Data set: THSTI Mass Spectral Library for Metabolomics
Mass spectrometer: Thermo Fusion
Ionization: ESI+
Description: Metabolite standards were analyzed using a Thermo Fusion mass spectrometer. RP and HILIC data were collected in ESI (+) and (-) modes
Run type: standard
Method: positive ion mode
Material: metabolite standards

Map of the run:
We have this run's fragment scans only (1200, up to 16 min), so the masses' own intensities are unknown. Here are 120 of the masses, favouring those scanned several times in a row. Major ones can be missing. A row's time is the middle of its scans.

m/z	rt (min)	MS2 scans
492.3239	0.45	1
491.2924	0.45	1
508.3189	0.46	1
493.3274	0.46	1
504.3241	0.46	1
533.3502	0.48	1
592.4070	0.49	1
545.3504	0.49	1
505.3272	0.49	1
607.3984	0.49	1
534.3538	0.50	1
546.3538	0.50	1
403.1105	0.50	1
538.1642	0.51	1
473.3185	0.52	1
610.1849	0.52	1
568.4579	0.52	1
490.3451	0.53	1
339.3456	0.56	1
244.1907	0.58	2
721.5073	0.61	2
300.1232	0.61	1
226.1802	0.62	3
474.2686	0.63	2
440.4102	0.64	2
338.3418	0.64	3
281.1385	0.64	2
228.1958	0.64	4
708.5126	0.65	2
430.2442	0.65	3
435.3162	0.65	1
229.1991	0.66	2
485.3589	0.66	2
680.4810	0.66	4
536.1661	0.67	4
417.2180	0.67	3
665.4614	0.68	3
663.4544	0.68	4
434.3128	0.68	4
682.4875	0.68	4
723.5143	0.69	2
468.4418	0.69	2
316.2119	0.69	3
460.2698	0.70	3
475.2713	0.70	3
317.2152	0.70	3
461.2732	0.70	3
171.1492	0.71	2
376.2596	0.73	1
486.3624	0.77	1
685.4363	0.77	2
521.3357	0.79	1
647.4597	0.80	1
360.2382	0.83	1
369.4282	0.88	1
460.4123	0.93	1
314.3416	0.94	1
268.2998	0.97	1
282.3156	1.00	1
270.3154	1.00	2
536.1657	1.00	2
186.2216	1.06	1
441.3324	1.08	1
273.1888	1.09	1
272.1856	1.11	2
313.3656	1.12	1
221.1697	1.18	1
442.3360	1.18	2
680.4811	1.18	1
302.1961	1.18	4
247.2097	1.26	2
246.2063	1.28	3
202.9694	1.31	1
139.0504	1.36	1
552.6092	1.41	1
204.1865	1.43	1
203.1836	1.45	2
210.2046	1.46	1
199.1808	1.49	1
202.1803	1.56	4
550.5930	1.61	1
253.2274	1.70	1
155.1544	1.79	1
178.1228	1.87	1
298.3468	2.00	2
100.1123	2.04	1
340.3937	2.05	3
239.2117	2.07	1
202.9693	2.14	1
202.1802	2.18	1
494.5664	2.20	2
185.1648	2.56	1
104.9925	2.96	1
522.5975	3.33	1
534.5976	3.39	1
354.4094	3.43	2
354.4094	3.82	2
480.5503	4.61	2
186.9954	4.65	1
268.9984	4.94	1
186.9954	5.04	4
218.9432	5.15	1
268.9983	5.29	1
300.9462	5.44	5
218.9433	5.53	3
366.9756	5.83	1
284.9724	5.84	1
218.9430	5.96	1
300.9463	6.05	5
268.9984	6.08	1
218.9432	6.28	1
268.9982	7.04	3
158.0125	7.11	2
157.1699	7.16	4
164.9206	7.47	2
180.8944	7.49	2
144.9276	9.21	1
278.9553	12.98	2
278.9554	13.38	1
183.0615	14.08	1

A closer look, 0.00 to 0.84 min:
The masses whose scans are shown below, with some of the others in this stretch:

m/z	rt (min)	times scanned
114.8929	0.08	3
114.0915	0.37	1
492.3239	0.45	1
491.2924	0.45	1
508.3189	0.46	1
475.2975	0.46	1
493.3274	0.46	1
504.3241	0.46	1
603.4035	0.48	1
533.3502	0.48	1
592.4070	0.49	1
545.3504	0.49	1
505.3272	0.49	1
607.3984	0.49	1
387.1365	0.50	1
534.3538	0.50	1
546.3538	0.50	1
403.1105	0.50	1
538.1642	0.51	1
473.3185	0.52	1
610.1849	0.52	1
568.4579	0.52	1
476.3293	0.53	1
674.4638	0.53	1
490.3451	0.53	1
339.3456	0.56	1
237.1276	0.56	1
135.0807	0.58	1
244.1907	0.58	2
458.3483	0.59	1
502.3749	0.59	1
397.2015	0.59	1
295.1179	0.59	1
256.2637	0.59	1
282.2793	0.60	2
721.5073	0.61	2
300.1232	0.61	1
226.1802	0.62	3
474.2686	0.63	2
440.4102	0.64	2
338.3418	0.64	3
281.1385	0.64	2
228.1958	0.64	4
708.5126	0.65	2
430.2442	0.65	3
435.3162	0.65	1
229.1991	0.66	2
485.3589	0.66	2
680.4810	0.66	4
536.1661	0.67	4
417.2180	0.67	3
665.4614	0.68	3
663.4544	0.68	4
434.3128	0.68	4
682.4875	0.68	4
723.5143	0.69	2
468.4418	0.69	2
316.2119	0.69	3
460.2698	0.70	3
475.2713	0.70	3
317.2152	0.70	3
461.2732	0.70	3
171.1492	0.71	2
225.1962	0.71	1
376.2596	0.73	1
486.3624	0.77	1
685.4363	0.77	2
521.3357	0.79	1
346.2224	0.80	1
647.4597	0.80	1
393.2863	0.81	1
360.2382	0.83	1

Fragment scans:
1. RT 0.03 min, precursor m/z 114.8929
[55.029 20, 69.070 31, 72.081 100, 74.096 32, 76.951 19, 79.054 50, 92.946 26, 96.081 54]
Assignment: Formula: undetermined. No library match.

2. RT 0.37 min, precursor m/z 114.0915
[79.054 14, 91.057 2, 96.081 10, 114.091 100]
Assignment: C6H12NO+; most likely C6H11NO as [M+H]+. No structure assigned. Estimated probability 0.90.
Assigned peaks:
114.091 C6H12NO+ (precursor)
96.081 C6H10N+ loss of H2O
79.054 C6H7+ loss of H2O + NH3
Ranked candidates for C6H11NO [M+H]+:
6-aminobicyclo[3.1.0]hexan-2-ol, NC1C2CCC(O)C12, p=0.07
1-amino-3-cycloprop-2-en-1-ylpropan-2-ol, NCC(O)CC1C=C1, p=0.04
8-oxa-3-azabicyclo[3.2.1]octane, C1CC2CNCC1O2, p=0.03
not listed, p=0.86

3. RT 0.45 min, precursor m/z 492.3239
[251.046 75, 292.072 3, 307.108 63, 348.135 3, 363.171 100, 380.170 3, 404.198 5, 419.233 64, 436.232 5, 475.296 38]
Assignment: [M+NH4]+ of C28H43O4P; best candidate, uncertain: bis(2,4-ditert-butylphenyl) hydrogen phosphate, CC(C)(C)c1ccc(OP(=O)(O)Oc2ccc(C(C)(C)C)cc2C(C)(C)C)c(C(C)(C)C)c1. Estimated probability 0.63. Class: Organic phosphoric acids and derivatives.
Assigned peaks:
475.296 C28H44O4P+ loss of NH3
419.233 C24H36O4P+ loss of C4H11N
363.171 C20H28O4P+
307.108 C16H20O4P+
251.046 C12H12O4P+
Ranked candidates for C28H43O4P [M+NH4]+:
bis(2,4-ditert-butylphenyl) hydrogen phosphate, CC(C)(C)c1ccc(OP(=O)(O)Oc2ccc(C(C)(C)C)cc2C(C)(C)C)c(C(C)(C)C)c1, p=0.63
bis(2,6-ditert-butylphenyl) hydrogen phosphate, CC(C)(C)c1cccc(C(C)(C)C)c1OP(=O)(O)Oc1c(C(C)(C)C)cccc1C(C)(C)C, p=0.04
bis(3,5-ditert-butylphenyl) hydrogen phosphate, CC(C)(C)c1cc(OP(=O)(O)Oc2cc(C(C)(C)C)cc(C(C)(C)C)c2)cc(C(C)(C)C)c1, p=0.03
not listed, p=0.30

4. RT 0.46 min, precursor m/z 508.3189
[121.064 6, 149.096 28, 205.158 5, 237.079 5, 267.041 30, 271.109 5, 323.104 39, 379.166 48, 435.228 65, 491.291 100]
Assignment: C28H47NO5P+; most likely C28H43O5P as [M+NH4]+. No structure assigned. Estimated probability 0.79.
Assigned peaks:
491.291 C28H44O5P+ loss of NH3
379.166 C20H28O5P+
323.104 C16H20O5P+
271.109 C13H20O4P+
267.041 C12H12O5P+
205.158 C14H21O+
149.096 C10H13O+
121.064 C8H9O+

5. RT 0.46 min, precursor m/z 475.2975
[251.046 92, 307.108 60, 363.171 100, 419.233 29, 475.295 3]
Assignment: Appears at about the same time as scan 3, and the two masses fit one molecule, C28H43O4P, as [M+NH4]+ there and [M+H]+ here. So this ion is probably C28H44O4P+.

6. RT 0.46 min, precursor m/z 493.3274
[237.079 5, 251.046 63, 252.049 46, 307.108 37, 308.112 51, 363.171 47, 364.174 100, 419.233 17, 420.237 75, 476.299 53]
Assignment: Composition C28H47NO4P+; not identified further. What was isolated is the M+1 isotope of that ion.

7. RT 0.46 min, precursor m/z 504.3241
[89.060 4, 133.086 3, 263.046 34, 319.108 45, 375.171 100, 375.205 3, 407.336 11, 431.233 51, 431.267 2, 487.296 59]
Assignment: Best ion formula, uncertain: C29H47NO4P+. Estimated probability 0.75.
Assigned peaks:
487.296 C29H44O4P+ loss of NH3
431.233 C25H36O4P+ loss of C4H11N
319.108 C17H20O4P+
263.046 C13H12O4P+

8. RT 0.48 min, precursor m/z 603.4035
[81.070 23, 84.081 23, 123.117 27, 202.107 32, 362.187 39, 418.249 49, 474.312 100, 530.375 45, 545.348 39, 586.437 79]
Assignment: By mass alone: 123.117 C9H15+, 84.081 C5H10N+, 81.070 C6H9+. Often a marker: 84.081 (lysine or pipecolate immonium); isomers are possible. Formula: undetermined. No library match.

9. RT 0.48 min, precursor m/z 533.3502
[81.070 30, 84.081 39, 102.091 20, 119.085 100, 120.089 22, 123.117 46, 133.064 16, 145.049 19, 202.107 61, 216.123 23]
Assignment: Composition C30H50N2O4P+; not identified further. Another ion of the same compound would help confirm this. Estimated probability 0.91.
Assigned peaks:
133.064 C9H9O+
123.117 C9H15+
119.085 C9H11+
102.091 C5H12NO+
84.081 C5H10N+
81.070 C6H9+

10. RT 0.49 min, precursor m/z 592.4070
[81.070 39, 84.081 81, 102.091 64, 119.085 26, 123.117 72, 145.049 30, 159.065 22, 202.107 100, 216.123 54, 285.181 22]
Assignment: By mass alone: 123.117 C9H15+, 119.085 C9H11+, 102.091 C5H12NO+, 84.081 C5H10N+, 81.070 C6H9+. Often a marker: 84.081 (lysine or pipecolate immonium); isomers are possible. Formula: undetermined. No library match.

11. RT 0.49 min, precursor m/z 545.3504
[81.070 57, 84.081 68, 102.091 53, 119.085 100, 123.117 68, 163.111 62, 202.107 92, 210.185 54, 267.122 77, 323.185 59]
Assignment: Best ion formula, uncertain: C31H50N2O4P+. Another ion of the same compound would help confirm this. Estimated probability 0.70.
Assigned peaks:
210.185 C13H24NO+
163.111 C11H15O+
123.117 C9H15+
119.085 C9H11+
102.091 C5H12NO+
84.081 C5H10N+
81.070 C6H9+

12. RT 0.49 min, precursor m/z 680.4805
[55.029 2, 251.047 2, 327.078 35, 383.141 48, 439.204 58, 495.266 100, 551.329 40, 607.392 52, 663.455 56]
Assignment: Likely Tris(2,4-di-tert-butylphenyl)phosphate, CC(C)(C)c1ccc(OP(=O)(Oc2ccc(C(C)(C)C)cc2C(C)(C)C)Oc2ccc(C(C)(C)C)cc2C(C)(C)C)c(C(C)(C)C)c1 (C42H63O4P, [M+NH4]+). Estimated probability 0.84. Class: Organic phosphoric acids and derivatives.
Assigned peaks:
663.455 C42H64O4P+ loss of NH3
607.392 C38H56O4P+ loss of C4H11N
551.329 C34H48O4P+
495.266 C30H40O4P+
439.204 C26H32O4P+
383.141 C22H24O4P+
327.078 C18H16O4P+
Ranked candidates for C42H63O4P [M+NH4]+:
Tris(2,4-di-tert-butylphenyl)phosphate, CC(C)(C)c1ccc(OP(=O)(Oc2ccc(C(C)(C)C)cc2C(C)(C)C)Oc2ccc(C(C)(C)C)cc2C(C)(C)C)c(C(C)(C)C)c1, p=0.84
not listed, p=0.16

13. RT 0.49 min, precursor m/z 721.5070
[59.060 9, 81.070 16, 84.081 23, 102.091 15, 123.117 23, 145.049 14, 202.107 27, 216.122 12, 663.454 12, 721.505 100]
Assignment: Composition C44H70N2O4P+; not identified further. Another ion of the same compound would help confirm this. Estimated probability 0.92.
Assigned peaks:
721.505 C44H70N2O4P+ (precursor)
663.454 C42H64O4P+ loss of C2H6N2
123.117 C9H15+
102.091 C5H12NO+
84.081 C5H10N+
81.070 C6H9+
59.060 C2H7N2+

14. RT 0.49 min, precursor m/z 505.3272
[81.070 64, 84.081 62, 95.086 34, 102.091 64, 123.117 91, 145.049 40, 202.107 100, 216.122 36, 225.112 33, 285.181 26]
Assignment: Best ion formula, uncertain: C29H47NO4P+. What was isolated is the M+1 isotope of that ion.

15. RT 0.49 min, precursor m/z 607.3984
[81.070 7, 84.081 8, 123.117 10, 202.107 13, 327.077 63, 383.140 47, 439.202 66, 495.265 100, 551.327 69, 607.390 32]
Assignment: By mass alone: 123.117 C9H15+, 84.081 C5H10N+, 81.070 C6H9+. Formula: undetermined. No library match.

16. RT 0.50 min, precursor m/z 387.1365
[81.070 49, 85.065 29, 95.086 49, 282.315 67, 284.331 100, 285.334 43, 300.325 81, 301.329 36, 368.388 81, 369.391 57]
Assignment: By mass alone: 95.086 C7H11+, 85.065 C5H9O+, 81.070 C6H9+. Formula: undetermined. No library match.

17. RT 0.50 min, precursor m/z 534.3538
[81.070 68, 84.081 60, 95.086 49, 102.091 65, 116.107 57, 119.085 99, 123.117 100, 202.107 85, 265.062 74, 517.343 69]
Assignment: By mass alone: 123.117 C9H15+, 119.085 C9H11+, 116.107 C6H14NO+, 102.091 C5H12NO+, 95.086 C7H11+, 84.081 C5H10N+, 81.070 C6H9+. Often a marker: 84.081 (lysine or pipecolate immonium); isomers are possible. Candidate ion formulas, none certain: C29H48N3O6+ 0.33. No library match.

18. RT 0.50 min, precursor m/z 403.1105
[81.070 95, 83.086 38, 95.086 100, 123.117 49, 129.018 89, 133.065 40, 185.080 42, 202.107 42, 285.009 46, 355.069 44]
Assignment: By mass alone: 123.117 C9H15+, 95.086 C7H11+, 83.086 C6H11+, 81.070 C6H9+. Formula: undetermined. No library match.

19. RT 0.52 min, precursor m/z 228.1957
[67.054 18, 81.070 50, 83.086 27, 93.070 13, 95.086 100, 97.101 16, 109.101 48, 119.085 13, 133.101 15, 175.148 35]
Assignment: Composition C13H26NO2+; not identified further. Estimated probability 1.00. Class: Fatty Acyls.
Assigned peaks:
175.148 C13H19+ loss of 2 H2O + NH3
133.101 C10H13+
119.085 C9H11+
109.101 C8H13+
97.101 C7H13+
95.086 C7H11+
93.070 C7H9+
83.086 C6H11+
81.070 C6H9+
67.054 C5H7+

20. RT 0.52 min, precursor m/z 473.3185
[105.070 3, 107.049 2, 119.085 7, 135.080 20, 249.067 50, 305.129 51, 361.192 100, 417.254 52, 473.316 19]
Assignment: C29H46O3P+; most likely C29H45O3P as [M+H]+. No structure assigned. Estimated probability 0.91. Class: Benzene and substituted derivatives.
Assigned peaks:
473.316 C29H46O3P+ (precursor)
417.254 C25H38O3P+ loss of C4H8
361.192 C21H30O3P+
305.129 C17H22O3P+
249.067 C13H14O3P+
119.085 C9H11+
Ranked candidates for C29H45O3P [M+H]+:
CC(C)(C)c1ccc(OP(C)(=O)Oc2ccc(C(C)(C)C)cc2C(C)(C)C)c(C(C)(C)C)c1, p=0.25
bis(2,4-ditert-butylphenyl) methyl phosphite, COP(Oc1ccc(C(C)(C)C)cc1C(C)(C)C)Oc1ccc(C(C)(C)C)cc1C(C)(C)C, p=0.14
Cc1cc(C(C)(C)C)c(OP(O)Oc2ccc(C(C)(C)C)cc2C(C)(C)C)c(C(C)(C)C)c1, p=0.11
not listed, p=0.50

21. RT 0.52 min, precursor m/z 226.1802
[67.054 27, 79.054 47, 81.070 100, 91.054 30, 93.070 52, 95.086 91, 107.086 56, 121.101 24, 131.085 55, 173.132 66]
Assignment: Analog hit: Brassylic acid | O=C(O)CCCCCCCCCCCC(=O)O | [M+H-H2O]+ | delta -0.9840 | +HN -O. That gives C13H24NO2+. Most simply O replaced by NH (such as acid to amide), position undetermined. The link is tentative.
Assigned peaks:
173.132 C13H17+ loss of 2 H2O + NH3
131.085 C10H11+
121.101 C9H13+
107.086 C8H11+
95.086 C7H11+
93.070 C7H9+
91.054 C7H7+
81.070 C6H9+
79.054 C6H7+

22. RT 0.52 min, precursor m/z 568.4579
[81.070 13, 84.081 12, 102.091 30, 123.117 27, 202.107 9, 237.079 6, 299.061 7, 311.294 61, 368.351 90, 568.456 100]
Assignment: C33H62NO6+; most likely C33H61NO6 as [M+H]+. No structure assigned. Estimated probability 0.95. Class: Fatty Acyls.
Assigned peaks:
568.456 C33H62NO6+ (precursor)
368.351 C23H46NO2+
311.294 C20H39O2+
202.107 C9H16NO4+
123.117 C9H15+
102.091 C5H12NO+
84.081 C5H10N+
81.070 C6H9+
Ranked candidates for C33H61NO6 [M+H]+:
CCCCCCCCCCCCCCCCCC(=O)OCCN1C(C)(C)CC(OC(=O)CCC(=O)O)CC1(C)C (in silico), p=0.22
not listed, p=0.78

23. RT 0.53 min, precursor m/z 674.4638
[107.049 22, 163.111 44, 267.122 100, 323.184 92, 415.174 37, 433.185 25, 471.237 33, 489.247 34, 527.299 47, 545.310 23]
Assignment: Likely CC(C)(C)c1cc(CCC(=O)OCC(CO)(CO)COC(=O)CCc2cc(C(C)(C)C)c(O)c(C(C)(C)C)c2)cc(C(C)(C)C)c1O (C39H60O8, [M+NH4]+). Estimated probability 0.77. Class: Benzene and substituted derivatives.
Assigned peaks:
545.310 C31H45O8+
489.247 C27H37O8+
433.185 C23H29O8+
323.184 C18H27O5+
267.122 C14H19O5+
163.111 C11H15O+
107.049 C7H7O+ hydroxybenzyl
Ranked candidates for C39H60O8 [M+NH4]+:
CC(C)(C)c1cc(CCC(=O)OCC(CO)(CO)COC(=O)CCc2cc(C(C)(C)C)c(O)c(C(C)(C)C)c2)cc(C(C)(C)C)c1O, p=0.77
not listed, p=0.23

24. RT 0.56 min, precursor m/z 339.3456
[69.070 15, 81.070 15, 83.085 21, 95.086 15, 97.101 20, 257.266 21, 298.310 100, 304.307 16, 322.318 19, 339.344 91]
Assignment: A weak lead: FA 22:1 amide, C22H43NO, [M+H]+. What was isolated is the M+1 isotope of that ion. Estimated probability 0.89.

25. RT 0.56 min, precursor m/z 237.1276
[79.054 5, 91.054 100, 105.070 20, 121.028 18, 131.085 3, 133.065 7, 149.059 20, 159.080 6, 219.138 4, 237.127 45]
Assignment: Composition C17H17O+; not identified further. Estimated probability 1.00.
Assigned peaks:
237.127 C17H17O+ (precursor)
159.080 C11H11O+ loss of C6H6
133.065 C9H9O+
105.070 C8H9+
91.054 C7H7+
79.054 C6H7+

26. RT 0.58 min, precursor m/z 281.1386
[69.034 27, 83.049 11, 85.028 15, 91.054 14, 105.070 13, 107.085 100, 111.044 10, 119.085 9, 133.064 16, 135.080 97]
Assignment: Composition C15H21O5+; not identified further. Estimated probability 0.99.
Assigned peaks:
135.080 C9H11O+
133.064 C9H9O+
119.085 C9H11+
111.044 C6H7O2+
107.085 C8H11+
105.070 C8H9+
91.054 C7H7+
85.028 C4H5O2+
83.049 C5H7O+
69.034 C4H5O+

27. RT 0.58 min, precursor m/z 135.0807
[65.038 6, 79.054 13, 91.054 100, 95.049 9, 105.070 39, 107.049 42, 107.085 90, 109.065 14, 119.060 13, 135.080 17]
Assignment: Composition C9H11O+; not identified further. Estimated probability 1.00. Class: Benzene and substituted derivatives.
Assigned peaks:
135.080 C9H11O+ (precursor)
109.065 C7H9O+ loss of C2H2
107.085 C8H11+ loss of CO
107.049 C7H7O+ loss of C2H4
105.070 C8H9+ loss of CH2O
95.049 C6H7O+ loss of C3H4
91.054 C7H7+ loss of C2H4O
79.054 C6H7+ loss of C3H4O
65.038 C5H5+ loss of C4H6O

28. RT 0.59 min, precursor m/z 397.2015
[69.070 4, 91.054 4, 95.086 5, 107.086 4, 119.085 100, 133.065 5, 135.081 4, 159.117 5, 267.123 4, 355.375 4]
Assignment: Composition C24H29O5+; not identified further. Estimated probability 0.96.
Assigned peaks:
159.117 C12H15+
135.081 C9H11O+
133.065 C9H9O+
119.085 C9H11+
107.086 C8H11+
95.086 C7H11+
Ranked candidates for C24H30O6 [M+H-H2O]+:
Dimethyldibenzylidene sorbitol, Cc1ccc(C2OC3COC(c4ccc(C)c(C)c4)OC3C(C(O)CO)O2)cc1C, p=0.21
Cc1ccc(C)c(C2OC3COC(c4cc(C)ccc4C)OC3C(C(O)CO)O2)c1, p=0.07
not listed, p=0.72

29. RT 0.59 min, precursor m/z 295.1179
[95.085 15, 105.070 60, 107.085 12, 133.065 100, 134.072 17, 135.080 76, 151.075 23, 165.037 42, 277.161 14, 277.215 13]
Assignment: Composition C15H19O6+; not identified further. Estimated probability 0.98.
Assigned peaks:
151.075 C9H11O2+
135.080 C9H11O+
134.072 C9H10O+•
133.065 C9H9O+
107.085 C8H11+
105.070 C8H9+
95.085 C7H11+

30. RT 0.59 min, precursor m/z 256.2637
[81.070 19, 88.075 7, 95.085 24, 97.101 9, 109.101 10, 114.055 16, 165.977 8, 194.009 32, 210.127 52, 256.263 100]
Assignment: Best ion formula, uncertain: C16H34NO+.

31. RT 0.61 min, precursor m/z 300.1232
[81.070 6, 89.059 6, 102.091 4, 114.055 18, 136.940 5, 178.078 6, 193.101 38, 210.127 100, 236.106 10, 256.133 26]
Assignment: C17H18NO4+; most likely C17H17NO4 as [M+H]+. No structure assigned. Estimated probability 0.96. Class: Naphthalenes.
Assigned peaks:
256.133 C16H18NO2+ loss of CO2
236.106 C16H14NO+ loss of CH2O2 + H2O
210.127 C15H16N+ loss of C2H2O4
193.101 C15H13+
114.055 C5H8NO2+
102.091 C5H12NO+
81.070 C6H9+

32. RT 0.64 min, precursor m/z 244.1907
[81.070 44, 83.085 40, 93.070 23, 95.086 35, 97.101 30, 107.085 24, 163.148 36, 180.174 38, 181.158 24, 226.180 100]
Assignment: C13H26NO3+; most likely C13H25NO3 as [M+H]+. No structure assigned. Estimated probability 0.95. Class: Fatty Acyls.
Assigned peaks:
226.180 C13H24NO2+ loss of H2O
181.158 C12H21O+ loss of CH5NO2
180.174 C12H22N+ loss of CH2O2 + H2O
163.148 C12H19+
107.085 C8H11+
97.101 C7H13+
95.086 C7H11+
93.070 C7H9+
83.085 C6H11+
81.070 C6H9+
Ranked candidates for C13H25NO3 [M+H]+:
13-amino-13-oxotridecanoic acid, NC(=O)CCCCCCCCCCCC(=O)O (in silico), p=0.21
not listed, p=0.79

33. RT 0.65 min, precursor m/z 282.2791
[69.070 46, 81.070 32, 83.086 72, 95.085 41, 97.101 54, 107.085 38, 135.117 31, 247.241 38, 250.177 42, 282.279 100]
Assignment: C18H35NO, [M+H]+: FA 18:1 amide or an isomer (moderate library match). Class: fatty acid amide.
Assigned peaks:
282.279 C18H36NO+ (precursor)
247.241 C18H31+ loss of H2O + NH3
135.117 C10H15+
107.085 C8H11+
97.101 C7H13+
95.085 C7H11+
83.086 C6H11+
81.070 C6H9+
69.070 C5H9+

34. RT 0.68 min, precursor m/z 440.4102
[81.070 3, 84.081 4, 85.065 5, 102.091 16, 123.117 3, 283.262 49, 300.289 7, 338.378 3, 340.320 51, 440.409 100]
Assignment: C27H54NO3+; most likely C27H53NO3 as [M+H]+. No structure assigned. Estimated probability 0.96. Class: Fatty Acyls.
Assigned peaks:
440.409 C27H54NO3+ (precursor)
340.320 C21H42NO2+
338.378 C23H48N+
300.289 C18H38NO2+
283.262 C18H35O2+
123.117 C9H15+
102.091 C5H12NO+
85.065 C5H9O+
84.081 C5H10N+
81.070 C6H9+
Ranked candidates for C27H53NO3 [M+H]+:
CCCCCCCCCCCCCCCC(=O)OCCN1C(C)(C)CC(O)CC1(C)C (in silico), p=0.20
not listed, p=0.80

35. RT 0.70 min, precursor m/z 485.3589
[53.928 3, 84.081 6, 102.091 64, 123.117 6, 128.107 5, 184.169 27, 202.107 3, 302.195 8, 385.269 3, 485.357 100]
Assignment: C26H49N2O6+; most likely C26H48N2O6 as [M+H]+. No structure assigned. Estimated probability 0.97. Class: Piperidines.
Assigned peaks:
485.357 C26H49N2O6+ (precursor)
385.269 C20H37N2O5+
302.195 C15H28NO5+
202.107 C9H16NO4+
184.169 C11H22NO+
128.107 C7H14NO+
123.117 C9H15+
102.091 C5H12NO+
84.081 C5H10N+
Ranked candidates for C26H48N2O6 [M+H]+:
CC1(C)CC(OC(=O)CCC(=O)OC2CC(C)(C)N(CCO)C(C)(C)C2)CC(C)(C)N1CCO, p=0.49
CCON1C(C)(C)CC(OC(=O)CCC(=O)OC2CC(C)(C)N(OCC)C(C)(C)C2)CC1(C)C, p=0.05
not listed, p=0.46

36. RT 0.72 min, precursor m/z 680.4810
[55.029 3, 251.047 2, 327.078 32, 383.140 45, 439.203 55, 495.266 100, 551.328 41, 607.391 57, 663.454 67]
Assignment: Likely Tris(2,4-di-tert-butylphenyl)phosphate, CC(C)(C)c1ccc(OP(=O)(Oc2ccc(C(C)(C)C)cc2C(C)(C)C)Oc2ccc(C(C)(C)C)cc2C(C)(C)C)c(C(C)(C)C)c1 (C42H63O4P, [M+NH4]+). Estimated probability 0.84. Class: Organic phosphoric acids and derivatives.
Assigned peaks:
663.454 C42H64O4P+ loss of NH3
607.391 C38H56O4P+ loss of C4H11N
551.328 C34H48O4P+
495.266 C30H40O4P+
439.203 C26H32O4P+
383.140 C22H24O4P+
327.078 C18H16O4P+
Ranked candidates for C42H63O4P [M+NH4]+:
Tris(2,4-di-tert-butylphenyl)phosphate, CC(C)(C)c1ccc(OP(=O)(Oc2ccc(C(C)(C)C)cc2C(C)(C)C)Oc2ccc(C(C)(C)C)cc2C(C)(C)C)c(C(C)(C)C)c1, p=0.84
not listed, p=0.16

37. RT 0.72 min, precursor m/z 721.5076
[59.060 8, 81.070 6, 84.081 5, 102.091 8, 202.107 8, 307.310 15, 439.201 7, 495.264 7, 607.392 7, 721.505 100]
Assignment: Composition C44H70N2O4P+; not identified further. Another ion of the same compound would help confirm this.

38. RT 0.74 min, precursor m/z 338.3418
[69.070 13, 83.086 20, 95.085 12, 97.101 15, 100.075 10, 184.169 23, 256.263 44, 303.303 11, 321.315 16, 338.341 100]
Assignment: A weak lead: FA 22:1 amide, C22H43NO, [M+H]+. Estimated probability 0.57.
Assigned peaks:
338.341 C22H44NO+ (precursor)
321.315 C22H41O+ loss of NH3
256.263 C16H34NO+ loss of C6H10
184.169 C11H22NO+
100.075 C5H10NO+
97.101 C7H13+
95.085 C7H11+
83.086 C6H11+
69.070 C5H9+

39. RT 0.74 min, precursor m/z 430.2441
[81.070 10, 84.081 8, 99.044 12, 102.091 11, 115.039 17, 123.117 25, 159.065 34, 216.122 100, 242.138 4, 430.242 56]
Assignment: Likely COC(=O)CCC(=O)OCCN1C(C)(C)CC(OC(=O)CCC(=O)OC)CC1(C)C (C21H35NO8, [M+H]+). Estimated probability 0.77. Class: Carboxylic acids and derivatives.
Assigned peaks:
430.242 C21H36NO8+ (precursor)
242.138 C12H20NO4+
216.122 C10H18NO4+
159.065 C7H11O4+ (*CCOC(=O)CCC(=O)OC)
123.117 C9H15+
115.039 C5H7O3+ (*C(=O)CCC(=O)OC)
102.091 C5H12NO+
99.044 C5H7O2+
84.081 C5H10N+ tetrahydropyridinium (piperidine type)
81.070 C6H9+
Ranked candidates for C21H35NO8 [M+H]+:
COC(=O)CCC(=O)OCCN1C(C)(C)CC(OC(=O)CCC(=O)OC)CC1(C)C, p=0.77
not listed, p=0.23

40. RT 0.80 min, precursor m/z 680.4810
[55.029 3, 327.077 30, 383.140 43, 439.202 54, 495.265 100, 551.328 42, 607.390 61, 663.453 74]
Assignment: Likely Tris(2,4-di-tert-butylphenyl)phosphate, CC(C)(C)c1ccc(OP(=O)(Oc2ccc(C(C)(C)C)cc2C(C)(C)C)Oc2ccc(C(C)(C)C)cc2C(C)(C)C)c(C(C)(C)C)c1 (C42H63O4P, [M+NH4]+). Estimated probability 0.84. Class: Organic phosphoric acids and derivatives.
Assigned peaks:
663.453 C42H64O4P+ loss of NH3
607.390 C38H56O4P+ loss of C4H11N
551.328 C34H48O4P+
495.265 C30H40O4P+
439.202 C26H32O4P+
383.140 C22H24O4P+
327.077 C18H16O4P+
Ranked candidates for C42H63O4P [M+NH4]+:
Tris(2,4-di-tert-butylphenyl)phosphate, CC(C)(C)c1ccc(OP(=O)(Oc2ccc(C(C)(C)C)cc2C(C)(C)C)Oc2ccc(C(C)(C)C)cc2C(C)(C)C)c(C(C)(C)C)c1, p=0.84
not listed, p=0.16

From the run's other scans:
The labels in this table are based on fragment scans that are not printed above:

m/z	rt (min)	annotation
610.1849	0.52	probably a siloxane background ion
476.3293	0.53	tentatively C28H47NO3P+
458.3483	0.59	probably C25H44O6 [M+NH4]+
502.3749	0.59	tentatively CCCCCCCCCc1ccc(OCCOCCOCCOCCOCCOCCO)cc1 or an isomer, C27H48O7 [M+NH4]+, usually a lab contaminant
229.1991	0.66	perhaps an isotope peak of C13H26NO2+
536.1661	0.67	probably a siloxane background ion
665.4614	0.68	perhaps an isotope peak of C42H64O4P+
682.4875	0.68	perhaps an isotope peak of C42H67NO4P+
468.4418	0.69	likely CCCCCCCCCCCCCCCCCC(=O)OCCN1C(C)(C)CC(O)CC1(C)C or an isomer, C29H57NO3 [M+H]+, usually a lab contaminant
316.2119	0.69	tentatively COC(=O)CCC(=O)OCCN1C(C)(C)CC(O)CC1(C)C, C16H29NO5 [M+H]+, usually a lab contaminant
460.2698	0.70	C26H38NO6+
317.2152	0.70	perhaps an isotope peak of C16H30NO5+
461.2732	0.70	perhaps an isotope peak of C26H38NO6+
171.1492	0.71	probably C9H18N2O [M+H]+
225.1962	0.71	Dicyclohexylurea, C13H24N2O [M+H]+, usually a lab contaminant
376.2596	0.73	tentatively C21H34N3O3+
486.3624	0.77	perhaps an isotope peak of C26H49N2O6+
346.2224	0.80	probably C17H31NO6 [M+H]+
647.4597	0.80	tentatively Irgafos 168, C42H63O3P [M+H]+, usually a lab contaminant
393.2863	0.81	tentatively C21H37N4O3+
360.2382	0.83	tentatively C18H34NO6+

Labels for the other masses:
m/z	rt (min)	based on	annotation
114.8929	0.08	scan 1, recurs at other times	unassigned (perhaps background, or a peak's tail)
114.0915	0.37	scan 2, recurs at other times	probably C6H11NO [M+H]+ (perhaps background, or a peak's tail)
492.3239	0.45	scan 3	tentatively bis(2,4-ditert-butylphenyl) hydrogen phosphate, C28H43O4P [M+NH4]+, usually a lab contaminant
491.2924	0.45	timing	probably [M+H]+ of the molecule that gives 508.3189 (C28H43O5P)
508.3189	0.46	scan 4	probably C28H43O5P [M+NH4]+
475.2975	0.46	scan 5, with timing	probably [M+H]+ of the molecule that gives 492.3239 (C28H43O4P), usually a lab contaminant
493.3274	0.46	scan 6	perhaps an isotope peak of C28H47NO4P+
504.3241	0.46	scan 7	tentatively C29H47NO4P+
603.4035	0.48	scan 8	unassigned
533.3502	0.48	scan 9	probably C30H50N2O4P+
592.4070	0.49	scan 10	unassigned
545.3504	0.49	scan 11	tentatively C31H50N2O4P+
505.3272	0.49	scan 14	perhaps an isotope peak of C29H47NO4P+
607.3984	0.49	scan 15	unassigned
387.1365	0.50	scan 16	unassigned
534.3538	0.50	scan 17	unassigned
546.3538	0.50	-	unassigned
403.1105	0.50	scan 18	unassigned
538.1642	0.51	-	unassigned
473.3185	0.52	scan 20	probably C29H45O3P [M+H]+
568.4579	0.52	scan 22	probably C33H61NO6 [M+H]+
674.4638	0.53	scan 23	likely CC(C)(C)c1cc(CCC(=O)OCC(CO)(CO)COC(=O)CCc2cc(C(C)(C)C)c(O)c(C(C)(C)C)c2)cc(C(C)(C)C)c1O, C39H60O8 [M+NH4]+, usually a lab contaminant
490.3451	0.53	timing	probably [M+NH4]+ of the molecule that gives 473.3185 (C29H45O3P)
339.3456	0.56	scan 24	perhaps an isotope peak of C22H44NO+
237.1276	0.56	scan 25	C17H17O+
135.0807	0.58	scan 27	C9H11O+
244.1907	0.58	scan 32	probably C13H25NO3 [M+H]+
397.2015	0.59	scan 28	C24H29O5+
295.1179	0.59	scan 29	C15H19O6+
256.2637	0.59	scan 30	tentatively C16H34NO+
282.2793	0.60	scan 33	tentatively FA 18:1 amide or an isomer, C18H35NO [M+H]+, usually a lab contaminant
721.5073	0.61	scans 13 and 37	probably C44H70N2O4P+
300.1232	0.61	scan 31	probably C17H17NO4 [M+H]+
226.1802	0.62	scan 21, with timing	probably [M+H-H2O]+ of the molecule that gives 244.1907 (C13H25NO3)
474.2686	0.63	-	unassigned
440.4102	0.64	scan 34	probably C27H53NO3 [M+H]+
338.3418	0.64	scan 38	tentatively FA 22:1 amide, C22H43NO [M+H]+, usually a lab contaminant
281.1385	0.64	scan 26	C15H21O5+
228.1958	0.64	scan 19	C13H26NO2+
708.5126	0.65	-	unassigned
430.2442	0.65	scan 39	likely COC(=O)CCC(=O)OCCN1C(C)(C)CC(OC(=O)CCC(=O)OC)CC1(C)C, C21H35NO8 [M+H]+, usually a lab contaminant
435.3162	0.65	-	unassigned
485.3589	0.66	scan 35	probably C26H48N2O6 [M+H]+
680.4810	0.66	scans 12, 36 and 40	likely Tris(2,4-di-tert-butylphenyl)phosphate, C42H63O4P [M+NH4]+, usually a lab contaminant
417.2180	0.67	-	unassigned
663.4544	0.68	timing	probably [M+H]+ of the molecule that gives 680.4810 (likely Tris(2,4-di-tert-butylphenyl)phosphate), usually a lab contaminant
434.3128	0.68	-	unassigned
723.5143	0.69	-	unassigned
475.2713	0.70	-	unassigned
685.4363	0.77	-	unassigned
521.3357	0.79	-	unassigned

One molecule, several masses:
- At 0.45 min, 2 masses probably come from one molecule, tentatively bis(2,4-ditert-butylphenyl) hydrogen phosphate (C28H43O4P), usually a lab contaminant: 492.3239 [M+NH4]+ and 475.2975 [M+H]+.
- At 0.46 min, 2 masses probably come from one molecule, C28H43O5P: 508.3189 [M+NH4]+ and 491.2924 [M+H]+.
- At 0.52 min, 2 masses probably come from one molecule, C29H45O3P: 473.3185 [M+H]+ and 490.3451 [M+NH4]+.
- At 0.58 min, 2 masses probably come from one molecule, C13H25NO3: 244.1907 [M+H]+ and 226.1802 [M+H-H2O]+.
- At 0.66 min, 2 masses probably come from one molecule, likely Tris(2,4-di-tert-butylphenyl)phosphate (C42H63O4P), usually a lab contaminant: 680.4810 [M+NH4]+ and 663.4544 [M+H]+.